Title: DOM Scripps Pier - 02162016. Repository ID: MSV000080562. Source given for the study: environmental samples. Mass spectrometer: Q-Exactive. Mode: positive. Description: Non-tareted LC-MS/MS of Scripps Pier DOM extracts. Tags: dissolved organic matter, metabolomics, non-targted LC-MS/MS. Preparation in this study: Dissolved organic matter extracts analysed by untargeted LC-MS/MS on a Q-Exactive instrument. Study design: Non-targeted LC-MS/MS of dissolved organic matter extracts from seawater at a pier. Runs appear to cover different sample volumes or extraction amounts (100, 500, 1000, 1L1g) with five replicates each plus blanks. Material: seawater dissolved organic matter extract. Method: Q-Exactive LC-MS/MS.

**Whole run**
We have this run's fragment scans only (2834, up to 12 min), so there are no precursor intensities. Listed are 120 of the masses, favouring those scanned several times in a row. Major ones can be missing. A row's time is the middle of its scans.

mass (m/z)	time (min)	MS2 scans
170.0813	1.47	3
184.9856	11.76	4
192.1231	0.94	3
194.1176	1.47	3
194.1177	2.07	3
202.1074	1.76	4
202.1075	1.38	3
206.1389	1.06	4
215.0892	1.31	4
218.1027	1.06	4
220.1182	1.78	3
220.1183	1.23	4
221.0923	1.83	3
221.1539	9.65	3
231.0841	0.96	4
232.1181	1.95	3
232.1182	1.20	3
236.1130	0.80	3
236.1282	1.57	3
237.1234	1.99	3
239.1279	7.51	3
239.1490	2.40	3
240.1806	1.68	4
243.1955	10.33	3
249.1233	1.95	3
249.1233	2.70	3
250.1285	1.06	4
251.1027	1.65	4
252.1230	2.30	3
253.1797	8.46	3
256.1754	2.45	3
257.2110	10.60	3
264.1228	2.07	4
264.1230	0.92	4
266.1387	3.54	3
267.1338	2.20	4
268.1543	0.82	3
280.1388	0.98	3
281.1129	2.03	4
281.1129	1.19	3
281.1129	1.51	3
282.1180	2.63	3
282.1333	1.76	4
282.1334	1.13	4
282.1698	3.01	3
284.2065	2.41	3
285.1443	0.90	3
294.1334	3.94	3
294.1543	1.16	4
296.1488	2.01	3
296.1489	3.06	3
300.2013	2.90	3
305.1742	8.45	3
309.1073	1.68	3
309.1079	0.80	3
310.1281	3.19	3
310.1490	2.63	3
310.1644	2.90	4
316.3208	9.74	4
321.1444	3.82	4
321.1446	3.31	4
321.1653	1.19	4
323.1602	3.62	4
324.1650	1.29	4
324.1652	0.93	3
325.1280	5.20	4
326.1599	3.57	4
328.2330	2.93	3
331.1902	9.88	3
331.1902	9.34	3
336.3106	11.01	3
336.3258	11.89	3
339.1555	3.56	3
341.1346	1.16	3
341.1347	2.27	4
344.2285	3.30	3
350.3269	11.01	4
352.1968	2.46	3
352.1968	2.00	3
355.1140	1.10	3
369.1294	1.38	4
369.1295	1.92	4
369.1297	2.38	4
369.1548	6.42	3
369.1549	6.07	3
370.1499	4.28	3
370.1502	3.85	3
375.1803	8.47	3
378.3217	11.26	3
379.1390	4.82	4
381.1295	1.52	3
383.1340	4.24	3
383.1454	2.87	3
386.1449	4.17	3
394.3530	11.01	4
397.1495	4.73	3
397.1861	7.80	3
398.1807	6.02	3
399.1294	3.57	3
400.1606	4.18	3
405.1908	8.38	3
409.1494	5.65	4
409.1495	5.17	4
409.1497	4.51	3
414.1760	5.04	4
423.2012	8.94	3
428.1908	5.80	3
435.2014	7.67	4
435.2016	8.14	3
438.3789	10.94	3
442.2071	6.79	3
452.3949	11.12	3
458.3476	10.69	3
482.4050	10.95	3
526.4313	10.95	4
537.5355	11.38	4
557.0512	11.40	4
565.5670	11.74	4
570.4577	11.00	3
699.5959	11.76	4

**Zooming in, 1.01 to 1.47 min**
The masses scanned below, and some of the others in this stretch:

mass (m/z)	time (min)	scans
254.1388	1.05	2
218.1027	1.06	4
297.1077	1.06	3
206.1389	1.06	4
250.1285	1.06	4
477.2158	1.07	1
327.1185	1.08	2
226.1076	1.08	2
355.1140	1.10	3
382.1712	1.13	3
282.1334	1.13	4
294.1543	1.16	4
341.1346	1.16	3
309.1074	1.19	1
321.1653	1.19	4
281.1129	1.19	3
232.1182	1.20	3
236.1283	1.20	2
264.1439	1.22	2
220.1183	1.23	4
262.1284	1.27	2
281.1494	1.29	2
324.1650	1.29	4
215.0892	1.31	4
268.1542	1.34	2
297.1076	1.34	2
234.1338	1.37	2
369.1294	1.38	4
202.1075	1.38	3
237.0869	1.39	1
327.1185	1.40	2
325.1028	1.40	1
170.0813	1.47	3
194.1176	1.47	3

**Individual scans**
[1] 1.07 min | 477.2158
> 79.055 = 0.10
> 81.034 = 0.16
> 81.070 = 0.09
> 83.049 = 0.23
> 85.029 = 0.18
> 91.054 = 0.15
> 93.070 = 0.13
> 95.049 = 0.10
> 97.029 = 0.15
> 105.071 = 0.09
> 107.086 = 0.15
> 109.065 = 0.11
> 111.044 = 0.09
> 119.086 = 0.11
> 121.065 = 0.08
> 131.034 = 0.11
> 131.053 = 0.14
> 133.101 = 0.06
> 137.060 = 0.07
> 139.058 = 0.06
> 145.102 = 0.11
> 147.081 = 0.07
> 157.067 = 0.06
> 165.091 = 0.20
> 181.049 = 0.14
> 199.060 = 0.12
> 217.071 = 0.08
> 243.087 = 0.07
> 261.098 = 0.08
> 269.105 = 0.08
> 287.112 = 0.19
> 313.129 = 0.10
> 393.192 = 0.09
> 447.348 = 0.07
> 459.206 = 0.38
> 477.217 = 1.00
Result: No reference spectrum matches. Formula candidates: C22H37O9S+ 0.15. Mass differences fit H2O to 459.206. Fragments with one fitting formula: 145.102 C11H13+, 133.101 C10H13+, 131.034 C5H7O4+, 121.065 C8H9O+, 119.086 C9H11+, 111.044 C6H7O2+, 109.065 C7H9O+, 107.086 C8H11+, 105.071 C8H9+, 97.029 C5H5O2+, 95.049 C6H7O+, 93.070 C7H9+, 91.054 C7H7+, 85.029 C4H5O2+, 83.049 C5H7O+, 81.070 C6H9+, 81.034 C5H5O+, 79.055 C6H7+. Often a marker: 91.054 (benzyl or tropylium); isomers are possible.

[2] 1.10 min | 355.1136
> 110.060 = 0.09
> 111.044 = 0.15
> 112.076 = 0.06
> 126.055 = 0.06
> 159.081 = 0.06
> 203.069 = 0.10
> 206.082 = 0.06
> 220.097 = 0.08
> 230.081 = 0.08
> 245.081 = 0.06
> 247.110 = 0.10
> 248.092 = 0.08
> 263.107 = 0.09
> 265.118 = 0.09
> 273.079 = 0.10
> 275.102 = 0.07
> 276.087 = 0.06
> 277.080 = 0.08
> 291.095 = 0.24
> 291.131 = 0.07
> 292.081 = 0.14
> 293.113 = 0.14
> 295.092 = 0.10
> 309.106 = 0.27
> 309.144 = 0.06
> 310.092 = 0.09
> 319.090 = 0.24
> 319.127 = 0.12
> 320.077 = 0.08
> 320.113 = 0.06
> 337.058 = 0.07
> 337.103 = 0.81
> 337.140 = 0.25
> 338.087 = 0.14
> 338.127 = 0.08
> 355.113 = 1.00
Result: Likely formula C15H18N2O8 ([M+H]+, ion C15H19N2O8+).
Peak assignments:
m/z 110.060 C6H8NO+
m/z 111.044 C6H7O2+
m/z 112.076 C6H10NO+
m/z 126.055 C6H8NO2+
m/z 159.081 C11H11O+
m/z 206.082 C11H12NO3+
m/z 220.097 C12H14NO3+
m/z 230.081 C13H12NO3+
m/z 245.081 C14H13O4+
m/z 248.092 C13H14NO4+
m/z 265.118 C13H17N2O4+
m/z 275.102 C14H15N2O4+
m/z 276.087 C14H14NO5+
m/z 291.095 C11H17NO8+•
m/z 292.081 C14H14NO6+
m/z 293.113 C14H17N2O5+
m/z 310.092 C14H16NO7+
m/z 320.077 C15H14NO7+
m/z 337.103 C15H17N2O7+
m/z 338.087 C15H16NO8+
m/z 355.113 C15H19N2O8+ precursor

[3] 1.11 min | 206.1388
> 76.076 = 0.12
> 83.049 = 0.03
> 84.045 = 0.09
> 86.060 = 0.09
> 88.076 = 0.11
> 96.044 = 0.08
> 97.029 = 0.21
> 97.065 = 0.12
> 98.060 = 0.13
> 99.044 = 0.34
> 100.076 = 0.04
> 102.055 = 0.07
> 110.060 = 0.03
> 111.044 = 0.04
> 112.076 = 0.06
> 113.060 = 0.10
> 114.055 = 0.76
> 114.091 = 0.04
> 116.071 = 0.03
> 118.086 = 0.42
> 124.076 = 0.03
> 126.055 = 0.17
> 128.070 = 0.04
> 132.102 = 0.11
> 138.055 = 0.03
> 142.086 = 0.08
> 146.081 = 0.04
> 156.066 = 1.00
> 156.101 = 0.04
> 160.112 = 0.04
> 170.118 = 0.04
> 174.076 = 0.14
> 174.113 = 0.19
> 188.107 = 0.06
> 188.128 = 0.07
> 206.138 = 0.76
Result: Composition C9H20NO4+; not identified further.
Peak assignments:
m/z 76.076 C3H10NO+
m/z 84.045 C4H6NO+
m/z 86.060 C4H8NO+
m/z 88.076 C4H10NO+
m/z 96.044 C5H6NO+
m/z 97.029 C5H5O2+
m/z 97.065 C6H9O+
m/z 98.060 C5H8NO+
m/z 99.044 C5H7O2+
m/z 102.055 C4H8NO2+
m/z 112.076 C6H10NO+
m/z 113.060 C6H9O2+
m/z 118.086 C5H12NO2+
m/z 126.055 C6H8NO2+
m/z 128.070 C6H10NO2+
m/z 132.102 C6H14NO2+
m/z 142.086 C7H12NO2+
m/z 146.081 C6H12NO3+
m/z 156.101 C8H14NO2+
m/z 174.113 C8H16NO3+
m/z 188.128 C9H18NO3+
m/z 206.138 C9H20NO4+ precursor

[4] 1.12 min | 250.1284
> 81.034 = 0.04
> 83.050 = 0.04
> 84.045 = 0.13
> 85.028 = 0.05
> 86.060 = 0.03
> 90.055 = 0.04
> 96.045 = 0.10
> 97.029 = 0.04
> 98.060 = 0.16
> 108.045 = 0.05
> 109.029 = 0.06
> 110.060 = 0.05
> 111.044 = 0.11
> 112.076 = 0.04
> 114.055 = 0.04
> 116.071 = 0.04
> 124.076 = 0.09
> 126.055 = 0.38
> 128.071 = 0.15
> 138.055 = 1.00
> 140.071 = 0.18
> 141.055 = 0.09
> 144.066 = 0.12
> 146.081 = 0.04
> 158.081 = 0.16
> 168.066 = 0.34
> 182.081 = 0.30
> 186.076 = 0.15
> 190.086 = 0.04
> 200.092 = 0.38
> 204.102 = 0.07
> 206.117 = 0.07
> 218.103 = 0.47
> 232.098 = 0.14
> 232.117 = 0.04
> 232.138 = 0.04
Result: Tentatively COC1OC(CO)C(OC)C(O)C1NC(C)=O or a related isomer (C10H19NO6, [M+H]+). Likely class: Organooxygen compounds.
Peak assignments:
m/z 83.050 C5H7O+
m/z 84.045 C4H6NO+
m/z 85.028 C4H5O2+
m/z 90.055 C3H8NO2+
m/z 96.045 C5H6NO+
m/z 98.060 C5H8NO+
m/z 108.045 C6H6NO+
m/z 109.029 C6H5O2+
m/z 110.060 C6H8NO+
m/z 111.044 C6H7O2+
m/z 114.055 C5H8NO2+
m/z 124.076 C7H10NO+
m/z 126.055 C6H8NO2+
m/z 128.071 C6H10NO2+
m/z 138.055 C7H8NO2+
m/z 140.071 C7H10NO2+
m/z 141.055 C7H9O3+
m/z 144.066 C6H10NO3+
m/z 158.081 C7H12NO3+
m/z 168.066 C8H10NO3+
m/z 182.081 C9H12NO3+
m/z 186.076 C8H12NO4+
m/z 200.092 C9H14NO4+
m/z 218.103 C9H16NO5+

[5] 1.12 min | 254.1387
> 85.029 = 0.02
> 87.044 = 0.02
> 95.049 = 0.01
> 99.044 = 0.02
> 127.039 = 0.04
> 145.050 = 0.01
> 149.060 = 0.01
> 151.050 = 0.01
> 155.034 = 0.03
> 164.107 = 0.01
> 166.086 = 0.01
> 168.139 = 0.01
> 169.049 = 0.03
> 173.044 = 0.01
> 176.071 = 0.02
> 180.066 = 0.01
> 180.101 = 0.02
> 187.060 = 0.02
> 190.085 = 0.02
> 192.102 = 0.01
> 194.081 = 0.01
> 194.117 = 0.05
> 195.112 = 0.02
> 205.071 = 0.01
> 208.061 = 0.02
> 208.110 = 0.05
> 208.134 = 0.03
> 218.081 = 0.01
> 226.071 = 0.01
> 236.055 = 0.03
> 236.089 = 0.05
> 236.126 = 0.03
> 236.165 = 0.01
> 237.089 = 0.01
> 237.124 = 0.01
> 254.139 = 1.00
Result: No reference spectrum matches. Formula: undetermined. Mass differences fit CH2O2 to 208.134, C3H2O3 to 168.139. Fragments with one fitting formula: 168.139 C10H18NO+, 164.107 C10H14NO+, 155.034 C7H7O4+, 145.050 C6H9O4+, 127.039 C6H7O3+, 99.044 C5H7O2+, 95.049 C6H7O+, 87.044 C4H7O2+, 85.029 C4H5O2+.

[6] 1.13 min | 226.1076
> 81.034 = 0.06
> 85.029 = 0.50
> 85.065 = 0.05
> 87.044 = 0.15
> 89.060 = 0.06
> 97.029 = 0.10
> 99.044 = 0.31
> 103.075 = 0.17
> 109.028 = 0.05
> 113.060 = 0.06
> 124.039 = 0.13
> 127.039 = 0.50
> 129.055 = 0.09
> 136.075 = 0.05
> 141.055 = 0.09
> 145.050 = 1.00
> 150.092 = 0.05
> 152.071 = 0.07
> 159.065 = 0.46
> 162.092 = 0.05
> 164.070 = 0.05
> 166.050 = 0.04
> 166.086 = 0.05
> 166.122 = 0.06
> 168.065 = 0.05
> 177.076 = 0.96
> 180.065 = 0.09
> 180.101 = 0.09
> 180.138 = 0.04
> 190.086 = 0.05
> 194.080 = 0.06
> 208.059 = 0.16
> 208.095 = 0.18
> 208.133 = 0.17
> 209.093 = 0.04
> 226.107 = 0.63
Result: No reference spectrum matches. Formula: undetermined. Fragments with one fitting formula: 159.065 C7H11O4+, 152.071 C8H10NO2+, 150.092 C9H12NO+, 145.050 C6H9O4+, 141.055 C7H9O3+, 129.055 C6H9O3+, 127.039 C6H7O3+, 124.039 C6H6NO2+, 113.060 C6H9O2+, 109.028 C6H5O2+, 103.075 C5H11O2+, 99.044 C5H7O2+, 97.029 C5H5O2+, 89.060 C4H9O2+, 87.044 C4H7O2+, 85.029 C4H5O2+, 81.034 C5H5O+.

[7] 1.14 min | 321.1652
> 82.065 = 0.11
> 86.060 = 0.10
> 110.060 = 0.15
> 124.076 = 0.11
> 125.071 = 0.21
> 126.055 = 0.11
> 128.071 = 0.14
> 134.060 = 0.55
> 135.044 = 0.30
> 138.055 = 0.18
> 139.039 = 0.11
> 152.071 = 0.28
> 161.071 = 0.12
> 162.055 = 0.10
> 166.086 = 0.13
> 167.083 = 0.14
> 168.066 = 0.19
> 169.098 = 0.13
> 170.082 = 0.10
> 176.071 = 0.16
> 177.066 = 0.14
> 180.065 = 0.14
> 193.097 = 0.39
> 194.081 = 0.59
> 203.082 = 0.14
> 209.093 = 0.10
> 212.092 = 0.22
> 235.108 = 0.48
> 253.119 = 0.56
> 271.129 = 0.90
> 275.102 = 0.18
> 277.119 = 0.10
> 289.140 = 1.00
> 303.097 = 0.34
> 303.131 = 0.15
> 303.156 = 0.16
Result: Likely formula C13H24N2O7 ([M+H]+, ion C13H25N2O7+).
Peak assignments:
m/z 82.065 C5H8N+
m/z 86.060 C4H8NO+
m/z 110.060 C6H8NO+
m/z 124.076 C7H10NO+
m/z 125.071 C6H9N2O+
m/z 126.055 C6H8NO2+
m/z 128.071 C6H10NO2+
m/z 134.060 C8H8NO+
m/z 135.044 C8H7O2+
m/z 138.055 C7H8NO2+
m/z 139.039 C7H7O3+
m/z 152.071 C8H10NO2+
m/z 161.071 C9H9N2O+
m/z 162.055 C9H8NO2+
m/z 166.086 C9H12NO2+
m/z 168.066 C8H10NO3+
m/z 169.098 C8H13N2O2+
m/z 170.082 C8H12NO3+
m/z 176.071 C10H10NO2+
m/z 193.097 C10H13N2O2+
m/z 194.081 C10H12NO3+
m/z 203.082 C11H11N2O2+
m/z 209.093 C10H13N2O3+
m/z 212.092 C10H14NO4+
m/z 235.108 C12H15N2O3+
m/z 253.119 C12H17N2O4+
m/z 271.129 C12H19N2O5+
m/z 289.140 C12H21N2O6+
m/z 303.131 C13H21NO7+•
m/z 303.156 C13H23N2O6+

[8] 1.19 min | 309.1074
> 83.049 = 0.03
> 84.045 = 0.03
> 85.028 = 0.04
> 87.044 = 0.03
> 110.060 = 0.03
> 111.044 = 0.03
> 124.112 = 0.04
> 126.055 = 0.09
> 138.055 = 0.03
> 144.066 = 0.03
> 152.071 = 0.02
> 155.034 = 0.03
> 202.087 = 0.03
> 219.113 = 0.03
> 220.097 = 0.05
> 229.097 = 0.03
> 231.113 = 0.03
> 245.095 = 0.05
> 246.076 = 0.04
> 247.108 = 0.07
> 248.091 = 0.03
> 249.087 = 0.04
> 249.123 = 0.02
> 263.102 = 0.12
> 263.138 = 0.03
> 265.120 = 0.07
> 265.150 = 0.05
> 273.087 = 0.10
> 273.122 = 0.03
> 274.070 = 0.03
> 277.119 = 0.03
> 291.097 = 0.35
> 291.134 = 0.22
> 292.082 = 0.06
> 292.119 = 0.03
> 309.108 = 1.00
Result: Likely formula C14H16N2O6 ([M+H]+, ion C14H17N2O6+).
Peak assignments:
m/z 83.049 C5H7O+
m/z 84.045 C4H6NO+
m/z 85.028 C4H5O2+
m/z 87.044 C4H7O2+
m/z 110.060 C6H8NO+
m/z 111.044 C6H7O2+
m/z 124.112 C8H14N+
m/z 126.055 C6H8NO2+
m/z 138.055 C7H8NO2+
m/z 144.066 C6H10NO3+
m/z 152.071 C8H10NO2+
m/z 155.034 C7H7O4+
m/z 202.087 C12H12NO2+
m/z 219.113 C12H15N2O2+
m/z 220.097 C12H14NO3+
m/z 229.097 C13H13N2O2+
m/z 231.113 C13H15N2O2+
m/z 246.076 C13H12NO4+
m/z 247.108 C13H15N2O3+
m/z 248.091 C13H14NO4+
m/z 249.087 C12H13N2O4+
m/z 263.102 C13H15N2O4+
m/z 273.087 C14H13N2O4+
m/z 274.070 C14H12NO5+
m/z 291.097 C14H15N2O5+
m/z 292.082 C14H14NO6+
m/z 309.108 C14H17N2O6+ precursor

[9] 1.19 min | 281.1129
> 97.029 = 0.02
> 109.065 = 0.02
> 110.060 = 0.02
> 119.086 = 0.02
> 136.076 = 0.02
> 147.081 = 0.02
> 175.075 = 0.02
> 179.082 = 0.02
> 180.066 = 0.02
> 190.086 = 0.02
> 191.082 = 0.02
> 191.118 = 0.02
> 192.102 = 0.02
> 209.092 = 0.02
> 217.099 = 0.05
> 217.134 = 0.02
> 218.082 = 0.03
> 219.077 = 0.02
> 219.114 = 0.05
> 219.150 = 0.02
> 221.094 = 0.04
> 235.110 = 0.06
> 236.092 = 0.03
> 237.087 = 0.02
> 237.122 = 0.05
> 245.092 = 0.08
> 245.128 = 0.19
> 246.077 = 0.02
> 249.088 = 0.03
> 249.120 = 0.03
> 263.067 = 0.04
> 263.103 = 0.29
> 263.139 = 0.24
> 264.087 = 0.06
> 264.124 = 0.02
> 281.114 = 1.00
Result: Composition C13H17N2O5+; not identified further. A better scan would help confirm this.

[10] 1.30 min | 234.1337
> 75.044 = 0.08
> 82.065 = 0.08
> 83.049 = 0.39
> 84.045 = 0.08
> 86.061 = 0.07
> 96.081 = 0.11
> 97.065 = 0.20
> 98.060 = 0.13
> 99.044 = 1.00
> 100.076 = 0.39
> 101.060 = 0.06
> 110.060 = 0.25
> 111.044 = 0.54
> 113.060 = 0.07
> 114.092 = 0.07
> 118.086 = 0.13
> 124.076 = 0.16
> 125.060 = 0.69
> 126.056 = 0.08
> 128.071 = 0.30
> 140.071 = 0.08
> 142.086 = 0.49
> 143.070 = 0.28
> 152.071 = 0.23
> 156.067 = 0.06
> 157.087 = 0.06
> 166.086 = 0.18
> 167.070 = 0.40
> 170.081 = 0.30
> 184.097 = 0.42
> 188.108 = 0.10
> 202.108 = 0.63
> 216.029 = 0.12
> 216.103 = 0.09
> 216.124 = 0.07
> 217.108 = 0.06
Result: Tentatively N-(4-hydroxy-2,5-dimethoxy-6-methyloxan-3-yl)acetamide, COC1OC(C)C(OC)C(O)C1NC(C)=O or a related isomer (C10H19NO5, [M+H]+). Likely class: Organooxygen compounds.
Peak assignments:
m/z 75.044 C3H7O2+
m/z 82.065 C5H8N+
m/z 83.049 C5H7O+
m/z 84.045 C4H6NO+
m/z 86.061 C4H8NO+
m/z 96.081 C6H10N+
m/z 97.065 C6H9O+
m/z 98.060 C5H8NO+
m/z 99.044 C5H7O2+
m/z 100.076 C5H10NO+
m/z 101.060 C5H9O2+
m/z 110.060 C6H8NO+
m/z 111.044 C6H7O2+
m/z 113.060 C6H9O2+
m/z 114.092 C6H12NO+
m/z 118.086 C5H12NO2+
m/z 124.076 C7H10NO+
m/z 125.060 C7H9O2+
m/z 126.056 C6H8NO2+
m/z 128.071 C6H10NO2+
m/z 140.071 C7H10NO2+
m/z 142.086 C7H12NO2+
m/z 143.070 C7H11O3+
m/z 152.071 C8H10NO2+
m/z 156.067 C7H10NO3+
m/z 157.087 C8H13O3+
m/z 166.086 C9H12NO2+
m/z 167.070 C9H11O3+
m/z 170.081 C8H12NO3+
m/z 184.097 C9H14NO3+
m/z 202.108 C9H16NO4+
m/z 216.124 C10H18NO4+
m/z 217.108 C10H17O5+

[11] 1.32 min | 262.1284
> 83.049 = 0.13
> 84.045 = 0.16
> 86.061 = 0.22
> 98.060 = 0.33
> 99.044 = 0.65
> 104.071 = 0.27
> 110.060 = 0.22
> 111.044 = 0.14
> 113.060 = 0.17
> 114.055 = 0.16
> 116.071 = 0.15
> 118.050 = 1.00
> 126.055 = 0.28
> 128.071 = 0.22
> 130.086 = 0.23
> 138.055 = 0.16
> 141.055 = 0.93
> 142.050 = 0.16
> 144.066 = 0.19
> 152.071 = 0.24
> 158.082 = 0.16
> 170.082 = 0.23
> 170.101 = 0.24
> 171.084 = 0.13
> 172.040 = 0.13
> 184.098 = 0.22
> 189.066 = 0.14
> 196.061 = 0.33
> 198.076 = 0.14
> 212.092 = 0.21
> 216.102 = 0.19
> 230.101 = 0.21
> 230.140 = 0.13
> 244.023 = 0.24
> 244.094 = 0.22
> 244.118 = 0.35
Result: Ion formula probably C11H20NO6+.
Peak assignments:
m/z 83.049 C5H7O+
m/z 84.045 C4H6NO+
m/z 86.061 C4H8NO+
m/z 98.060 C5H8NO+
m/z 99.044 C5H7O2+
m/z 104.071 C4H10NO2+
m/z 110.060 C6H8NO+
m/z 111.044 C6H7O2+
m/z 113.060 C6H9O2+
m/z 114.055 C5H8NO2+
m/z 116.071 C5H10NO2+
m/z 118.050 C4H8NO3+
m/z 126.055 C6H8NO2+
m/z 128.071 C6H10NO2+
m/z 130.086 C6H12NO2+
m/z 138.055 C7H8NO2+
m/z 141.055 C7H9O3+
m/z 142.050 C6H8NO3+
m/z 144.066 C6H10NO3+
m/z 152.071 C8H10NO2+
m/z 158.082 C7H12NO3+
m/z 170.082 C8H12NO3+
m/z 184.098 C9H14NO3+
m/z 196.061 C9H10NO4+
m/z 198.076 C9H12NO4+
m/z 212.092 C10H14NO4+
m/z 244.094 C11H16O6+•
m/z 244.118 C11H18NO5+

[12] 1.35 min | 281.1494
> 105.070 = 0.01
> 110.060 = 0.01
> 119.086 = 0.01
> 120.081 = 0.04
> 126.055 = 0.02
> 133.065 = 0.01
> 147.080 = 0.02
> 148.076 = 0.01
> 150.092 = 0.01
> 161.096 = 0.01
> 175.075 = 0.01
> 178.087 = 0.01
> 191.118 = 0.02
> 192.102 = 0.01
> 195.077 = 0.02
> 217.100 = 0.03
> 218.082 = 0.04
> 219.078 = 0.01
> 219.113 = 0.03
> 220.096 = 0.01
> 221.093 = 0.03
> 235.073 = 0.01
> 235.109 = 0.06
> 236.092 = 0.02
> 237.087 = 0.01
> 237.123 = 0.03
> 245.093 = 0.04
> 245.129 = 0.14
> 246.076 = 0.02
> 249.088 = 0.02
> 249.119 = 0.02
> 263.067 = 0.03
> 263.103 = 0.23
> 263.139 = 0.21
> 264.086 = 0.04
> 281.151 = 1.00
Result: Composition C14H21N2O4+; not identified further.

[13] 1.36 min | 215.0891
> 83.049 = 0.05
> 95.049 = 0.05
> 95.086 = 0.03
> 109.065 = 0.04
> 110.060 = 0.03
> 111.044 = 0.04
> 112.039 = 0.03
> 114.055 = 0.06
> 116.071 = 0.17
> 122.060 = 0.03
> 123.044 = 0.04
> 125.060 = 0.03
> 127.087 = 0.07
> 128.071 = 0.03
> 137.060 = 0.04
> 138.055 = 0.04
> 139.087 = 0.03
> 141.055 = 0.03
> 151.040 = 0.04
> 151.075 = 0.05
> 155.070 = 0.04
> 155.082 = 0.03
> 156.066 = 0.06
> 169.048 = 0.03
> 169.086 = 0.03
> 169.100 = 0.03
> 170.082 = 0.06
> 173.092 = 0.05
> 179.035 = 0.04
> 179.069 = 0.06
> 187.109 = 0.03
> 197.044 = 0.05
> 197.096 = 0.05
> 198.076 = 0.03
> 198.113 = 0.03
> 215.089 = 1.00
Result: Likely formula C8H16O5 ([M+Na]+, ion C8H16NaO5+).

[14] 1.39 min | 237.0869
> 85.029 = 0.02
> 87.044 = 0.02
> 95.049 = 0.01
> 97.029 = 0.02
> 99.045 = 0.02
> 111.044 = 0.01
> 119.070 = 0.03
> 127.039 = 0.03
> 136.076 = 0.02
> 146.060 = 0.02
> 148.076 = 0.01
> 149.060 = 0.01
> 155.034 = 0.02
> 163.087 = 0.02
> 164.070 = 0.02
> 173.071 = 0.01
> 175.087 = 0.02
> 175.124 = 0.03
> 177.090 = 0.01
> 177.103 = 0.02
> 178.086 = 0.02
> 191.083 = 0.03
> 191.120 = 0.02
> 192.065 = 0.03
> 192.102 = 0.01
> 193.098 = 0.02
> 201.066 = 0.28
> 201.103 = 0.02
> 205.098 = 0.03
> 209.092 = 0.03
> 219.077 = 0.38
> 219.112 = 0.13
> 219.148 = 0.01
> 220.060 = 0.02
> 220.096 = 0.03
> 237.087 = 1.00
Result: Likely formula C11H12N2O4 ([M+H]+, ion C11H13N2O4+).
Peak assignments:
m/z 85.029 C4H5O2+
m/z 97.029 C5H5O2+
m/z 99.045 C5H7O2+
m/z 127.039 C6H7O3+
m/z 136.076 C8H10NO+
m/z 146.060 C9H8NO+
m/z 155.034 C7H7O4+
m/z 163.087 C9H11N2O+
m/z 164.070 C9H10NO2+
m/z 175.087 C10H11N2O+
m/z 178.086 C10H12NO2+
m/z 192.065 C10H10NO3+
m/z 193.098 C10H13N2O2+
m/z 201.066 C11H9N2O2+
m/z 209.092 C10H13N2O3+
m/z 219.077 C11H11N2O3+
m/z 220.060 C11H10NO4+
m/z 237.087 C11H13N2O4+ precursor

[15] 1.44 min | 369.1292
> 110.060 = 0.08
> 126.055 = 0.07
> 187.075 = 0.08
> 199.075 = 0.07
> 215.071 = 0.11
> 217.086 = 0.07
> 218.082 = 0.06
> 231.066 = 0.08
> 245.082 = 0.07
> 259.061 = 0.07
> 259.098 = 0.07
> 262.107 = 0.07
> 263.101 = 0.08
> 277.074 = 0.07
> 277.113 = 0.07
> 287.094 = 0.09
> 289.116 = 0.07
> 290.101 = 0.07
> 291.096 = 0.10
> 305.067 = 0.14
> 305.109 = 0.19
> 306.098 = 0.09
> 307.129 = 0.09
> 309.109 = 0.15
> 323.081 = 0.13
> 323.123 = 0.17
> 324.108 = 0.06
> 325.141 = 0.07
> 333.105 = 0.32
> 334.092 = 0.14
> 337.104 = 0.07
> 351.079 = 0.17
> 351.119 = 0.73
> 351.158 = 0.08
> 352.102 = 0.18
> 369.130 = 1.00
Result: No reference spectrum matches. Formula: undetermined. Mass differences fit NH3 to 352.102, H2O to 351.119, CH2O2 to 323.123, C2H4O2 to 309.109. Fragments with one fitting formula: 126.055 C6H8NO2+, 110.060 C6H8NO+.

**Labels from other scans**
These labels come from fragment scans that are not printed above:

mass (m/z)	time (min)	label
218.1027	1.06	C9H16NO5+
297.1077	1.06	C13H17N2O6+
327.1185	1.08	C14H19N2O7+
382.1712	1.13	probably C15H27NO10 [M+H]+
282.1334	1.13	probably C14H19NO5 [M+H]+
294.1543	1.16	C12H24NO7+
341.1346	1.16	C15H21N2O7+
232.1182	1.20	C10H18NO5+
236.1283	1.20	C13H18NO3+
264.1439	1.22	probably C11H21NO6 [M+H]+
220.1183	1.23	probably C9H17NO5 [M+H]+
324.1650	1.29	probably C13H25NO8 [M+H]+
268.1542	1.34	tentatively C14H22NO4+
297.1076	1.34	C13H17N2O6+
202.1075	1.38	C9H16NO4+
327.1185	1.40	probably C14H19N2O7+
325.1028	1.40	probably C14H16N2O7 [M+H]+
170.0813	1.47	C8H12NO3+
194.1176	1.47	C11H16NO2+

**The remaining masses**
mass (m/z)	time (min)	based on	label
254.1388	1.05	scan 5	unknown
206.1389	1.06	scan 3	C9H20NO4+
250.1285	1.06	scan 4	tentatively COC1OC(CO)C(OC)C(O)C1NC(C)=O or an isomer, C10H19NO6 [M+H]+
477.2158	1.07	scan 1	unknown
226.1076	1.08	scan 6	unknown
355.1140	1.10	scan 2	probably C15H18N2O8 [M+H]+
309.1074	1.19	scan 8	probably C14H16N2O6 [M+H]+
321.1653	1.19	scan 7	probably C13H24N2O7 [M+H]+
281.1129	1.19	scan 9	probably C13H17N2O5+
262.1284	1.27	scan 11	tentatively C11H20NO6+
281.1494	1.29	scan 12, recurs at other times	probably C14H21N2O4+ (perhaps background, or a peak's tail)
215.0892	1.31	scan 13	probably C8H16O5 [M+Na]+
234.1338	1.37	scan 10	tentatively N-(4-hydroxy-2,5-dimethoxy-6-methyloxan-3-yl)acetamide or an isomer, C10H19NO5 [M+H]+
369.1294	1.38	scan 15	unknown
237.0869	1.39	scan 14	probably C11H12N2O4 [M+H]+